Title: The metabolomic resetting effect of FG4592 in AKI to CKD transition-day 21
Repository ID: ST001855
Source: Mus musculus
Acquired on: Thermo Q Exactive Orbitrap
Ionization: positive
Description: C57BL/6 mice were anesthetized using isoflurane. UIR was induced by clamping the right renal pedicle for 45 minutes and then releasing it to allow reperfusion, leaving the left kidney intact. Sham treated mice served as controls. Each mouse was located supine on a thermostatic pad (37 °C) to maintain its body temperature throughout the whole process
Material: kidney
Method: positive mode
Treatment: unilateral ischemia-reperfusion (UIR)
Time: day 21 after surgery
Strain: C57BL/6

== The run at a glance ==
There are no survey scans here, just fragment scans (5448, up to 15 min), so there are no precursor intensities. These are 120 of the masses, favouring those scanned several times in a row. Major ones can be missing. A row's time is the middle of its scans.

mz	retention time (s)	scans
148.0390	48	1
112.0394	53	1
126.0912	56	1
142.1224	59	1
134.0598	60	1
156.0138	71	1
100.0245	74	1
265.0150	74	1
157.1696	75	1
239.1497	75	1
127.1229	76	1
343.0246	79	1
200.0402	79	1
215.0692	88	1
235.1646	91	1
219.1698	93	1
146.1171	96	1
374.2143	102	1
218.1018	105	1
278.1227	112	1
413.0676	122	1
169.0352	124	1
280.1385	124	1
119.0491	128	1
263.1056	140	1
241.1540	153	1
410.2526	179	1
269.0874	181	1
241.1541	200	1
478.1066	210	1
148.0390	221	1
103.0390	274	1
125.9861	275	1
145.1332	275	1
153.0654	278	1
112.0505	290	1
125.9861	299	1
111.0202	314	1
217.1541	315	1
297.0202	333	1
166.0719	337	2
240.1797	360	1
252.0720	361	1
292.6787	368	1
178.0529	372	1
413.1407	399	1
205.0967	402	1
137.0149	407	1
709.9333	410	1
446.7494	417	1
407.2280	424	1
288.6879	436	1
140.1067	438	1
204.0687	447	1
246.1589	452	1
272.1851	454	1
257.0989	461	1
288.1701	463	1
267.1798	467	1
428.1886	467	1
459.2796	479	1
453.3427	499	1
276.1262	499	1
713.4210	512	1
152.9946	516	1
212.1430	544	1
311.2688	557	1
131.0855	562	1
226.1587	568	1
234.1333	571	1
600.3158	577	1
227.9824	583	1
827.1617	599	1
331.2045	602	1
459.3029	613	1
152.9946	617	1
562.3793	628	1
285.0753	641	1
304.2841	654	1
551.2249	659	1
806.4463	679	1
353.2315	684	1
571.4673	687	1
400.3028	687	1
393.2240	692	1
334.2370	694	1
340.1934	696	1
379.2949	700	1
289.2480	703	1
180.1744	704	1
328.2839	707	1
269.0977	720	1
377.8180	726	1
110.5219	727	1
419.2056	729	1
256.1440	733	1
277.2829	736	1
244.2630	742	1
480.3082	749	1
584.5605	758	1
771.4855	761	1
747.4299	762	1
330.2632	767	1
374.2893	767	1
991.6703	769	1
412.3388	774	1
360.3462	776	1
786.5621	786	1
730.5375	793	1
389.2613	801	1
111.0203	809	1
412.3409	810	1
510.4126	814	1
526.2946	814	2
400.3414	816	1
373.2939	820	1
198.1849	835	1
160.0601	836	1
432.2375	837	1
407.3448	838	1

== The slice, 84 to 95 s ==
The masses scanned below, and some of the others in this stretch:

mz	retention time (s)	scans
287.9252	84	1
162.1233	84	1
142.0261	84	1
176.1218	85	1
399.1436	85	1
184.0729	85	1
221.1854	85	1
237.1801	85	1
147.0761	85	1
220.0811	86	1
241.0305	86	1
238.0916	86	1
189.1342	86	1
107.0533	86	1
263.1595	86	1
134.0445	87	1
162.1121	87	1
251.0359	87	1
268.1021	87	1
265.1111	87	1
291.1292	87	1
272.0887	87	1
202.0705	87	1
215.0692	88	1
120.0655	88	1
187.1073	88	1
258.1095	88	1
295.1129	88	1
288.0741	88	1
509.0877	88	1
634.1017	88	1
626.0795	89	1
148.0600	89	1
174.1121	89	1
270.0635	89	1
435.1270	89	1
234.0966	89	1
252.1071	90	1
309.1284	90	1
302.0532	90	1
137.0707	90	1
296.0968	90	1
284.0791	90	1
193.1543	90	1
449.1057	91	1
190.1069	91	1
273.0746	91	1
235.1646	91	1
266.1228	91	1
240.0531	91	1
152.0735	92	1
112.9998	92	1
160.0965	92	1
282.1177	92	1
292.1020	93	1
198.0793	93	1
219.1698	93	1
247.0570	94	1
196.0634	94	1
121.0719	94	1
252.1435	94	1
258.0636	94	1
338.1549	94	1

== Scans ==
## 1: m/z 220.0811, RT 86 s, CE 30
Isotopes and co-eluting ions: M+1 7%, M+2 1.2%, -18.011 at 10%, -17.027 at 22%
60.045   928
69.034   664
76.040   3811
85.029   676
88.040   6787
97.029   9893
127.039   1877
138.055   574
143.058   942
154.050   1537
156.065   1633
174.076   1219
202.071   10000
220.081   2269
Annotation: Composition C8H14NO6+; not identified further. Estimated probability 1.00.
Peak assignments: 220.081 C8H14NO6+ (precursor); 202.071 C8H12NO5+ (loss of H2O); 174.076 C7H12NO4+ (loss of CH2O2); 156.065 C7H10NO3+ (loss of CH2O2 + H2O); 154.050 C7H8NO3+; 138.055 C7H8NO2+; 127.039 C6H7O3+ (loss of C2H7NO3); 97.029 C5H5O2+; 88.040 C3H6NO2+; 85.029 C4H5O2+; 76.040 C2H6NO2+; 69.034 C4H5O+; 60.045 C2H6NO+

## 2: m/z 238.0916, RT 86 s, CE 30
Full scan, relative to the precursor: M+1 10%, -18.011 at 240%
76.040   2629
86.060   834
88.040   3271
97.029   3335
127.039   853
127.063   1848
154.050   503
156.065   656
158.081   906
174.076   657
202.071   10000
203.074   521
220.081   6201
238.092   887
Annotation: Likely formula C8H15NO7 ([M+H]+, ion C8H16NO7+). Estimated probability 0.97. Likely class: Carboxylic acids and derivatives.
Peak assignments: 238.092 C8H16NO7+ (precursor); 220.081 C8H14NO6+ (loss of H2O); 202.071 C8H12NO5+ (loss of 2 H2O); 174.076 C7H12NO4+ (loss of CH2O2 + H2O); 158.081 C7H12NO3+ (loss of CH4O4); 156.065 C7H10NO3+; 154.050 C7H8NO3+; 127.039 C6H7O3+; 97.029 C5H5O2+; 88.040 C3H6NO2+; 86.060 C4H8NO+; 76.040 C2H6NO2+

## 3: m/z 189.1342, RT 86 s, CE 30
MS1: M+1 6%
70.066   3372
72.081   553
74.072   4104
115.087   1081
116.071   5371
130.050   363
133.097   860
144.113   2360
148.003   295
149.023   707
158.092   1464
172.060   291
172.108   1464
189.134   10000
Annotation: Likely formula C7H16N4O2 ([M+H]+, ion C7H17N4O2+). Estimated probability 0.98.
Candidates for C7H16N4O2 [M+H]+, with the chance of each: Targinine, CNC(=N)NCCCC(N)C(=O)O (49%); other (51%)
Peak assignments: 189.134 C7H17N4O2+ (precursor); 172.108 C7H14N3O2+ (loss of NH3); 158.092 C6H12N3O2+ (loss of CH5N); 144.113 C6H14N3O+ (loss of CH3NO); 133.097 C5H13N2O2+ (loss of C2H4N2); 116.071 C5H10NO2+ (loss of C2H7N3); 115.087 C5H11N2O+ (loss of C2H6N2O); 72.081 C4H10N+; 70.066 C4H8N+

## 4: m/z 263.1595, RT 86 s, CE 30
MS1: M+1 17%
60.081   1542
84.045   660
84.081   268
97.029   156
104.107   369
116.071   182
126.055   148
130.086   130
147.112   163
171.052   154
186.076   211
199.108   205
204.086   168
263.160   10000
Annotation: Tentative composition C11H23N2O5+. Estimated probability 0.70.
Peak assignments: 263.160 C11H23N2O5+ (precursor); 204.086 C8H14NO5+ (loss of C3H9N); 199.108 C9H15N2O3+; 186.076 C8H12NO4+; 147.112 C6H15N2O2+; 130.086 C6H12NO2+; 126.055 C6H8NO2+; 116.071 C5H10NO2+; 104.107 C5H14NO+; 97.029 C5H5O2+; 84.081 C5H10N+; 84.045 C4H6NO+; 60.081 C3H10N+

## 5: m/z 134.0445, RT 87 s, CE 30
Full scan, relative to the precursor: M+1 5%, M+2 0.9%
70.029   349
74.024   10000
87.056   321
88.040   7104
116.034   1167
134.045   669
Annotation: Composition C4H8NO4+; not identified further. Estimated probability 1.00.
Peak assignments: 134.045 C4H8NO4+ (precursor); 116.034 C4H6NO3+ (loss of H2O); 88.040 C3H6NO2+ (loss of CH2O2); 74.024 C2H4NO2+ (loss of C2H4O2)

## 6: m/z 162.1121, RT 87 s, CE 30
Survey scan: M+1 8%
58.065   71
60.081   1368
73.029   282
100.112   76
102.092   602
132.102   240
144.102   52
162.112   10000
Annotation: Composition C7H16NO3+; not identified further. Estimated probability 1.00.
Peak assignments: 162.112 C7H16NO3+ (precursor); 132.102 C6H14NO2+ (loss of CH2O); 102.092 C5H12NO+ (loss of C2H4O2); 100.112 C6H14N+ (loss of CH2O3); 73.029 C3H5O2+ (loss of C4H11NO); 60.081 C3H10N+; 58.065 C3H8N+

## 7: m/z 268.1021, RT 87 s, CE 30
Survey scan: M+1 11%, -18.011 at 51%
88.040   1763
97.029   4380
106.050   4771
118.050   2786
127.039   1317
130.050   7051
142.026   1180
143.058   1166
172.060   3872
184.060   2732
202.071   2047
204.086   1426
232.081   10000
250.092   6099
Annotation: Likely formula C9H17NO8 ([M+H]+, ion C9H18NO8+). Estimated probability 0.99.
Candidates for C9H17NO8 [M+H]+, with the chance of each: N-(1-Deoxy-1-fructosyl)serine, O=C(O)C(CO)NCC1(O)OC(CO)C(O)C1O (11%); other (89%)
Peak assignments: 250.092 C9H16NO7+ (loss of H2O); 232.081 C9H14NO6+ (loss of 2 H2O); 204.086 C8H14NO5+ (loss of CH2O2 + H2O); 202.071 C8H12NO5+; 184.060 C8H10NO4+; 172.060 C7H10NO4+; 142.026 C6H6O4+•; 130.050 C5H8NO3+; 127.039 C6H7O3+; 118.050 C4H8NO3+; 106.050 C3H8NO3+; 97.029 C5H5O2+; 88.040 C3H6NO2+

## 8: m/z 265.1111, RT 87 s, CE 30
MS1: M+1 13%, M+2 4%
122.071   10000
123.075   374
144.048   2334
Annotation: Composition C12H17N4OS+; not identified further. Estimated probability 1.00.
Peak assignments: 144.048 C6H10NOS+; 122.071 C6H8N3+

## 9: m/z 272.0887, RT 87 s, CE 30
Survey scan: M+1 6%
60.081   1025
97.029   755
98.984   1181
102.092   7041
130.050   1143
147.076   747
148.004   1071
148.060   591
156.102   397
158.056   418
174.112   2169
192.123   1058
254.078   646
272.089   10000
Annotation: Composition C8H19NO7P+; not identified further. Estimated probability 0.98.
Candidates for C8H19NO7P [M]+, with the chance of each: C[N+](C)(C)CC(O)C(=O)C(O)COP(=O)(O)O (in silico) (21%); other (79%)
Peak assignments: 272.089 C8H19NO7P+ (precursor); 254.078 C8H17NO6P+ (loss of H2O); 192.123 C8H18NO4+ (loss of HPO3); 174.112 C8H16NO3+ (loss of H3PO4); 148.060 C5H10NO4+; 130.050 C5H8NO3+; 102.092 C5H12NO+; 98.984 H4O4P+; 97.029 C5H5O2+; 60.081 C3H10N+

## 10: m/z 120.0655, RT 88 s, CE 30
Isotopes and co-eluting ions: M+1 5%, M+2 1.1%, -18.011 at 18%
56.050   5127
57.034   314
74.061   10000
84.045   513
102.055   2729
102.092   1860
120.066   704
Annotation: Likely formula C4H9NO3 ([M+H]+, ion C4H10NO3+). Estimated probability 1.00.
Candidates for C4H9NO3 [M+H]+, with the chance of each: threonine, CC(O)C(N)C(=O)O (16%); other (84%)
Peak assignments: 120.066 C4H10NO3+ (precursor); 102.055 C4H8NO2+ (loss of H2O); 84.045 C4H6NO+ (loss of 2 H2O); 74.061 C3H8NO+ (loss of CH2O2); 56.050 C3H6N+ (loss of CH2O2 + H2O)

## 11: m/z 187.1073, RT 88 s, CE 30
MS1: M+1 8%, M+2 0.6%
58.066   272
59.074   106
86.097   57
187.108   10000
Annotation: Likely formula C8H14N2O3 ([M+H]+, ion C8H15N2O3+). Estimated probability 0.90.
Peak assignments: 187.108 C8H15N2O3+ (precursor); 86.097 C5H12N+; 58.066 C3H8N+

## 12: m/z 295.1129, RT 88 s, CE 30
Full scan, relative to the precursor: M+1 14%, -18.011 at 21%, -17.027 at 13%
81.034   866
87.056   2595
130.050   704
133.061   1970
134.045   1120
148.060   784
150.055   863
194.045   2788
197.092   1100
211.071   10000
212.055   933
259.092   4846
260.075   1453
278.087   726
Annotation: Likely formula C10H18N2O8 ([M+H]+, ion C10H19N2O8+). Estimated probability 0.96.
Candidates for C10H18N2O8 [M+H]+, with the chance of each: Fructose-asparagine, NC(=O)CC(NCC(=O)C(O)C(O)C(O)CO)C(=O)O (31%); NC(=O)CC(NCC1(O)OCC(O)C(O)C1O)C(=O)O (4%); NC(=O)CC(NC(C=O)C(O)C(O)C(O)CO)C(=O)O (in silico) (4%); other (61%)
Peak assignments: 278.087 C10H16NO8+ (loss of NH3); 259.092 C10H15N2O6+ (loss of 2 H2O); 212.055 C9H10NO5+; 211.071 C9H11N2O4+; 197.092 C9H13N2O3+; 194.045 C9H8NO4+; 150.055 C8H8NO2+; 148.060 C5H10NO4+; 134.045 C4H8NO4+; 133.061 C4H9N2O3+; 130.050 C5H8NO3+; 87.056 C3H7N2O+; 81.034 C5H5O+

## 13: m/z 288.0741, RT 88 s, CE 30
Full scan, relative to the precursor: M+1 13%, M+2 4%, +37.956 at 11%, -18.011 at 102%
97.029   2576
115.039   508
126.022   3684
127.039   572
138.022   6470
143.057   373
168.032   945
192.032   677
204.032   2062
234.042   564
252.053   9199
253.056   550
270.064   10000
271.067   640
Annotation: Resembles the [M+H]+ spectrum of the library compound (O=S(=O)(O)CCNCC(O)C(O)C(O)CO, m/z 260.0798); the precursor differs by +CO. So [M+H]+ of C8H17NO8S. The scaffold is a hypothesis.
Peak assignments: 270.064 C8H16NO7S+ (loss of H2O); 252.053 C8H14NO6S+ (loss of 2 H2O); 234.042 C8H12NO5S+ (loss of 3 H2O); 204.032 C7H10NO4S+; 192.032 C6H10NO4S+; 168.032 C4H10NO4S+; 138.022 C3H8NO3S+; 127.039 C6H7O3+; 126.022 C2H8NO3S+; 97.029 C5H5O2+

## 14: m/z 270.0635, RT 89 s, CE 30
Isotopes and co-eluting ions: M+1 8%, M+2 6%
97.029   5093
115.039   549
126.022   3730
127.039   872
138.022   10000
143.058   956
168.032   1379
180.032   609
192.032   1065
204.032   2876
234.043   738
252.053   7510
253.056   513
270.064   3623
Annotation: Appears at about the same time as scan 13, and together they fit one molecule, C8H17NO8S, as [M+H]+ there and [M+H-H2O]+ here. The ion is then C8H16NO7S+.
Peak assignments: 270.064 C8H16NO7S+ (precursor); 252.053 C8H14NO6S+ (loss of H2O); 234.043 C8H12NO5S+ (loss of 2 H2O); 204.032 C7H10NO4S+; 192.032 C6H10NO4S+ (loss of C2H6O3); 180.032 C5H10NO4S+ (loss of C3H6O3); 168.032 C4H10NO4S+; 138.022 C3H8NO3S+; 126.022 C2H8NO3S+; 115.039 C5H7O3+; 97.029 C5H5O2+

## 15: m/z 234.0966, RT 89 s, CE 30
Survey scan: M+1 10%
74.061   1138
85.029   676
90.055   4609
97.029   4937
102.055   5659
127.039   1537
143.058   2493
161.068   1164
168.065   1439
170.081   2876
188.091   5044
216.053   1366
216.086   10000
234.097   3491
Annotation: Composition C9H16NO6+; not identified further. Estimated probability 1.00. Likely class: Carboxylic acids and derivatives.
Peak assignments: 234.097 C9H16NO6+ (precursor); 216.086 C9H14NO5+ (loss of H2O); 188.091 C8H14NO4+ (loss of CH2O2); 170.081 C8H12NO3+ (loss of CH2O2 + H2O); 168.065 C8H10NO3+; 127.039 C6H7O3+; 102.055 C4H8NO2+; 97.029 C5H5O2+; 90.055 C3H8NO2+; 85.029 C4H5O2+; 74.061 C3H8NO+

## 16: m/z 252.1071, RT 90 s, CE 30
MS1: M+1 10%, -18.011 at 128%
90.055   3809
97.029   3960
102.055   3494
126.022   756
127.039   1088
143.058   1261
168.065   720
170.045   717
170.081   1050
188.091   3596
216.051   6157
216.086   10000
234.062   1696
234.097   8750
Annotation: Likely formula C9H17NO7 ([M+H]+, ion C9H18NO7+). Estimated probability 0.96.
Candidates for C9H17NO7 [M+H]+, with the chance of each: N-(1-Deoxy-1-fructosyl)alanine, CC(NCC1(O)OC(CO)C(O)C1O)C(=O)O (17%); N-(1-deoxy-fructopyranos-1-yl)-alanine betaine, CC(NCC1(O)OCC(O)C(O)C1O)C(=O)O (11%); CC(NCC(=O)C(O)C(O)C(O)CO)C(=O)O (6%); CC(NC(C=O)C(O)C(O)C(O)CO)C(=O)O (4%); CC(NC1(CO)OCC(O)C(O)C1O)C(=O)O (4%); other (58%)
Peak assignments: 234.097 C9H16NO6+ (loss of H2O); 216.086 C9H14NO5+ (loss of 2 H2O); 188.091 C8H14NO4+ (loss of CH2O2 + H2O); 170.081 C8H12NO3+; 170.045 C7H8NO4+; 168.065 C8H10NO3+; 127.039 C6H7O3+; 102.055 C4H8NO2+; 97.029 C5H5O2+; 90.055 C3H8NO2+

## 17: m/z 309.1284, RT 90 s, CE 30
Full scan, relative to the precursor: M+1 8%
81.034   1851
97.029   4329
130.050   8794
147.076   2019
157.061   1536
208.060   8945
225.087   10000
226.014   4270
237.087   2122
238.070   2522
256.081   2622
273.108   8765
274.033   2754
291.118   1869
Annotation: Likely formula C11H20N2O8 ([M+H]+, ion C11H21N2O8+). Estimated probability 0.98.
Candidates for C11H20N2O8 [M+H]+, with the chance of each: NC(=O)CCC(NCC(=O)C(O)C(O)C(O)CO)C(=O)O (45%); NC(=O)CCC(NC(C=O)C(O)C(O)C(O)CO)C(=O)O (in silico) (3%); other (52%)
Peak assignments: 291.118 C11H19N2O7+ (loss of H2O); 273.108 C11H17N2O6+ (loss of 2 H2O); 237.087 C11H13N2O4+; 225.087 C10H13N2O4+; 208.060 C10H10NO4+; 157.061 C6H9N2O3+; 147.076 C5H11N2O3+; 130.050 C5H8NO3+; 97.029 C5H5O2+; 81.034 C5H5O+

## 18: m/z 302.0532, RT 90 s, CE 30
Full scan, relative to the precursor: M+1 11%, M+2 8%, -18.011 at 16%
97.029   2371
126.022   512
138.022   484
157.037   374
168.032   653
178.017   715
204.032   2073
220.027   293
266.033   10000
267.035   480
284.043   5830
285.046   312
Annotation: Likely formula C8H15NO9S ([M+H]+, ion C8H16NO9S+). Estimated probability 0.93.
Candidates for C8H15NO9S [M+H]+, with the chance of each: O=C(NCCS(=O)(=O)O)C1OC(O)C(O)C(O)C1O (in silico) (11%); other (89%)
Peak assignments: 284.043 C8H14NO8S+ (loss of H2O); 266.033 C8H12NO7S+ (loss of 2 H2O); 204.032 C7H10NO4S+; 178.017 C5H8NO4S+; 168.032 C4H10NO4S+; 138.022 C3H8NO3S+; 126.022 C2H8NO3S+; 97.029 C5H5O2+

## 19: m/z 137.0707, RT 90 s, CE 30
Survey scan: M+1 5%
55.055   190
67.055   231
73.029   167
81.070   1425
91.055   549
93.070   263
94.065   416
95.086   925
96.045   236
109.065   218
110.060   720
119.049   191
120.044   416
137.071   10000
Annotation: Composition C7H9N2O+; not identified further. Estimated probability 0.99.
Peak assignments: 137.071 C7H9N2O+ (precursor); 120.044 C7H6NO+ (loss of NH3); 110.060 C6H8NO+ (loss of HCN); 96.045 C5H6NO+ (loss of C2H3N); 94.065 C6H8N+ (loss of HNCO); 81.070 C6H9+ (loss of CN2O); 67.055 C5H7+ (loss of C2H2N2O); 55.055 C4H7+ (loss of C3H2N2O)

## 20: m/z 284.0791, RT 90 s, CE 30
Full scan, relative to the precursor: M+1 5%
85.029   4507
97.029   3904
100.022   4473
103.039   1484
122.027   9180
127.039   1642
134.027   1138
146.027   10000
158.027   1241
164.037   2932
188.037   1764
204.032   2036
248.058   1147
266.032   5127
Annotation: Likely formula C9H17NO7S ([M+H]+, ion C9H18NO7S+). Estimated probability 0.99.
Peak assignments: 248.058 C9H14NO5S+ (loss of 2 H2O); 204.032 C7H10NO4S+; 188.037 C7H10NO3S+; 164.037 C5H10NO3S+; 158.027 C6H8NO2S+; 146.027 C5H8NO2S+; 134.027 C4H8NO2S+; 127.039 C6H7O3+; 122.027 C3H8NO2S+; 103.039 C4H7O3+; 100.022 C4H6NS+; 97.029 C5H5O2+; 85.029 C4H5O2+

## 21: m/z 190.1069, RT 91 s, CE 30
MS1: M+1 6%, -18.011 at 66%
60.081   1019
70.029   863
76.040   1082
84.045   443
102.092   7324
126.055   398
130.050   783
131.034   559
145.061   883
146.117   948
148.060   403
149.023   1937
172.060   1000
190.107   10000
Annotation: Composition C8H16NO4+; not identified further. Estimated probability 0.99.
Peak assignments: 190.107 C8H16NO4+ (precursor); 148.060 C5H10NO4+ (loss of C3H6); 146.117 C7H16NO2+ (loss of CO2); 131.034 C5H7O4+ (loss of C3H9N); 130.050 C5H8NO3+ (loss of C3H8O); 126.055 C6H8NO2+; 102.092 C5H12NO+ (loss of C3H4O3); 84.045 C4H6NO+; 76.040 C2H6NO2+; 70.029 C3H4NO+; 60.081 C3H10N+

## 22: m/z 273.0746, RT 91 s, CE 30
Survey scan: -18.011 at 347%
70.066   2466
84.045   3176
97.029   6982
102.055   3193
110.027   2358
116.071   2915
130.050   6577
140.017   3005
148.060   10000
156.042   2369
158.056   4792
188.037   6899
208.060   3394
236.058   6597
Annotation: Tentative composition C7H17N2O7S+. This ion alone may not settle the call. Estimated probability 0.67.
Peak assignments: 148.060 C5H10NO4+; 140.017 C6H6NOS+; 130.050 C5H8NO3+; 116.071 C5H10NO2+; 110.027 C2H8NO2S+; 102.055 C4H8NO2+; 97.029 C5H5O2+; 84.045 C4H6NO+; 70.066 C4H8N+

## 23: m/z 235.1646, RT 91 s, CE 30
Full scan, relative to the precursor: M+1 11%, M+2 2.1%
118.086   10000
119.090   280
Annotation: Composition C10H23N2O4+; not identified further. Estimated probability 0.97.
Peak assignments: 118.086 C5H12NO2+

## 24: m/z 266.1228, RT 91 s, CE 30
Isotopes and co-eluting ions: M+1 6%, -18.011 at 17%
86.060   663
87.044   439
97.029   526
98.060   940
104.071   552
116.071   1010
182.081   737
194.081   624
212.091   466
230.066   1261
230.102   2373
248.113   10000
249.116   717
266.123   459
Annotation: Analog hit: a known compound | O=CC(NCC(O)CO)C(O)C(O)C(O)CO | [M+H]+ | delta +12.0000 | +C. Likely C10H19NO7, observed as [M+H]+. Treat the relationship as a lead only.
Peak assignments: 266.123 C10H20NO7+ (precursor); 248.113 C10H18NO6+ (loss of H2O); 230.102 C10H16NO5+ (loss of 2 H2O); 212.091 C10H14NO4+ (loss of 3 H2O); 194.081 C10H12NO3+; 182.081 C9H12NO3+; 116.071 C5H10NO2+; 104.071 C4H10NO2+; 98.060 C5H8NO+; 97.029 C5H5O2+; 86.060 C4H8NO+

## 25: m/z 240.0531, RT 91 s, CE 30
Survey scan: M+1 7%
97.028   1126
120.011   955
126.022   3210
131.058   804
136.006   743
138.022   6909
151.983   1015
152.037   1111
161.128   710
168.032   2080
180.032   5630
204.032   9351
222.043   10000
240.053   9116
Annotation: Composition C7H14NO6S+; not identified further. Estimated probability 0.97.
Candidates for C7H15NO7S [M+H-H2O]+, with the chance of each: O=CC(O)C(O)C(O)CNCCS(=O)(=O)O (in silico) (22%); other (78%)
Peak assignments: 240.053 C7H14NO6S+ (precursor); 222.043 C7H12NO5S+ (loss of H2O); 204.032 C7H10NO4S+ (loss of 2 H2O); 180.032 C5H10NO4S+ (loss of C2H4O2); 168.032 C4H10NO4S+ (loss of C3H4O2); 152.037 C4H10NO3S+ (loss of C3H4O3); 138.022 C3H8NO3S+; 136.006 C3H6NO3S+; 126.022 C2H8NO3S+; 120.011 C3H6NO2S+; 97.028 C5H5O2+

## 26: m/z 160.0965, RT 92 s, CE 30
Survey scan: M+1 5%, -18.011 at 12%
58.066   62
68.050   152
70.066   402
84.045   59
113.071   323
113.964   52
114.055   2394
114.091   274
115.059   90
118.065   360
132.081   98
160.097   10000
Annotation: Likely formula C7H13NO3 ([M+H]+, ion C7H14NO3+). Estimated probability 0.91.
Peak assignments: 160.097 C7H14NO3+ (precursor); 114.091 C6H12NO+ (loss of CH2O2); 114.055 C5H8NO2+ (loss of C2H6O); 70.066 C4H8N+ (loss of C3H6O3); 68.050 C4H6N+ (loss of C3H8O3)

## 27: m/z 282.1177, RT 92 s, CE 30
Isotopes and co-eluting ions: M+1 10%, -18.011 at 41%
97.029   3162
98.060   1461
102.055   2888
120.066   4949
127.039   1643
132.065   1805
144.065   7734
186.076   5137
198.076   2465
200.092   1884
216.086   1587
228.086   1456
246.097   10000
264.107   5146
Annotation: Likely formula C10H19NO8 ([M+H]+, ion C10H20NO8+). Estimated probability 0.99.
Candidates for C10H19NO8 [M+H]+, with the chance of each: CC(O)C(NCC1(O)OCC(O)C(O)C1O)C(=O)O (9%); CC(O)C(NCC(=O)C(O)C(O)C(O)CO)C(=O)O (6%); CC(O)C(NC(C=O)C(O)C(O)C(O)CO)C(=O)O (in silico) (6%); N-(1-Deoxy-1-fructosyl)threonine, CC(O)C(NCC1(O)OC(CO)C(O)C1O)C(=O)O (4%); other (75%)
Peak assignments: 264.107 C10H18NO7+ (loss of H2O); 246.097 C10H16NO6+ (loss of 2 H2O); 228.086 C10H14NO5+ (loss of 3 H2O); 216.086 C9H14NO5+; 200.092 C9H14NO4+; 198.076 C9H12NO4+; 186.076 C8H12NO4+; 144.065 C6H10NO3+; 132.065 C5H10NO3+; 127.039 C6H7O3+; 120.066 C4H10NO3+; 102.055 C4H8NO2+; 98.060 C5H8NO+; 97.029 C5H5O2+

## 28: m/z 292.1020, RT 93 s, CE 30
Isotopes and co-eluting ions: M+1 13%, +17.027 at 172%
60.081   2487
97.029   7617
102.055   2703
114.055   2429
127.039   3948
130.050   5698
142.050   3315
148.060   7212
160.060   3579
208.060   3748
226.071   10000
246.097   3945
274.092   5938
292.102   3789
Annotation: Composition C11H18NO8+; not identified further. Estimated probability 1.00.
Peak assignments: 292.102 C11H18NO8+ (precursor); 274.092 C11H16NO7+ (loss of H2O); 246.097 C10H16NO6+ (loss of CH2O2); 226.071 C10H12NO5+; 208.060 C10H10NO4+; 160.060 C6H10NO4+; 148.060 C5H10NO4+; 142.050 C6H8NO3+; 130.050 C5H8NO3+; 127.039 C6H7O3+; 114.055 C5H8NO2+; 102.055 C4H8NO2+; 97.029 C5H5O2+; 60.081 C3H10N+

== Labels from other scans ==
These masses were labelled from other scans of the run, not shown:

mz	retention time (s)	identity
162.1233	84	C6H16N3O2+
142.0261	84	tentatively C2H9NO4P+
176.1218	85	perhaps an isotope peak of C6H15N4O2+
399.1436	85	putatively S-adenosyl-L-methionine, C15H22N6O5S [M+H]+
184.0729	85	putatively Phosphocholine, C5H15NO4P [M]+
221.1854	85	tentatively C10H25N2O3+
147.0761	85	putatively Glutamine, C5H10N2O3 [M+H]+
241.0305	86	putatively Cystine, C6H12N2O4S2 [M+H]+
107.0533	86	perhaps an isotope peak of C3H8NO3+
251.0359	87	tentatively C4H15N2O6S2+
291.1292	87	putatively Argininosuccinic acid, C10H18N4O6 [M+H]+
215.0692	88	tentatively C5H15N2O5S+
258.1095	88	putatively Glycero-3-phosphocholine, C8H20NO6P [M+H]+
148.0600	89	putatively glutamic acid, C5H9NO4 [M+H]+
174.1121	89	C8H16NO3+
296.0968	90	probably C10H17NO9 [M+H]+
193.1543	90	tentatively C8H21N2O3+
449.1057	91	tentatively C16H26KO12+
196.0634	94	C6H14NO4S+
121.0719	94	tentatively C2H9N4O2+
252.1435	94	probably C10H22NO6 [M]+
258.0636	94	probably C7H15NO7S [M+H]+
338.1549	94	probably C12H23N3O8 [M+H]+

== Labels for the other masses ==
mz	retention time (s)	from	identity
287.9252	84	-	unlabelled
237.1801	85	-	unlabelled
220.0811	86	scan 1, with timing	probably [M+H-H2O]+ of the molecule that gives 238.0916 (C8H15NO7)
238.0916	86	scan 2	probably C8H15NO7 [M+H]+
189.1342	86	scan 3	probably C7H16N4O2 [M+H]+
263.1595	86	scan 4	tentatively C11H23N2O5+
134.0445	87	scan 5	C4H8NO4+
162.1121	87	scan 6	C7H16NO3+
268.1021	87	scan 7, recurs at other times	probably C9H17NO8 [M+H]+ (perhaps background, or a peak's tail)
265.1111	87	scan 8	C12H17N4OS+
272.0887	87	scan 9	C8H19NO7P+
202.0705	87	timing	probably [M+H-2H2O]+ of the molecule that gives 238.0916 (C8H15NO7)
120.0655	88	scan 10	probably C4H9NO3 [M+H]+
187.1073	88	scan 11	probably C8H14N2O3 [M+H]+
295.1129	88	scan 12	probably C10H18N2O8 [M+H]+
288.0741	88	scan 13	probably C8H17NO8S [M+H]+
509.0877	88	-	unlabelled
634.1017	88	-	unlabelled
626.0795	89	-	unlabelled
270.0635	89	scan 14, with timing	probably [M+H-H2O]+ of the molecule that gives 288.0741 (C8H17NO8S)
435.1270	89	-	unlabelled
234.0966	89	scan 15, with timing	probably [M+H-H2O]+ of the molecule that gives 252.1071 (C9H17NO7)
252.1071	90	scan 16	probably C9H17NO7 [M+H]+
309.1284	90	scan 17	probably C11H20N2O8 [M+H]+
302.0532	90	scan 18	probably C8H15NO9S [M+H]+
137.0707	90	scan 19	C7H9N2O+
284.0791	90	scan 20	probably C9H17NO7S [M+H]+
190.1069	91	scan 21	C8H16NO4+
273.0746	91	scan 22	tentatively C7H17N2O7S+
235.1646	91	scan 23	C10H23N2O4+
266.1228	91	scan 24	probably C10H19NO7 [M+H]+
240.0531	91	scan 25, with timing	probably [M+H-H2O]+ of the molecule that gives 258.0636 (C7H15NO7S)
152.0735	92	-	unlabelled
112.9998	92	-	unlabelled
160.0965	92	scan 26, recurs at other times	probably C7H13NO3 [M+H]+ (perhaps background, or a peak's tail)
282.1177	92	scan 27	probably C10H19NO8 [M+H]+
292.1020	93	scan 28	C11H18NO8+
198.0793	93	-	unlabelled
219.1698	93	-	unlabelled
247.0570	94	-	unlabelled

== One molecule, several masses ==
- At 86 s, 3 masses probably come from one molecule, C8H15NO7: 238.0916 [M+H]+, 220.0811 [M+H-H2O]+ and 202.0705 [M+H-2H2O]+.
- At 88 s, 2 masses probably come from one molecule, C8H17NO8S: 288.0741 [M+H]+ and 270.0635 [M+H-H2O]+.
- At 90 s, 2 masses probably come from one molecule, C9H17NO7: 252.1071 [M+H]+ and 234.0966 [M+H-H2O]+.
- At 94 s, 2 masses probably come from one molecule, C7H15NO7S: 258.0636 [M+H]+ and 240.0531 [M+H-H2O]+.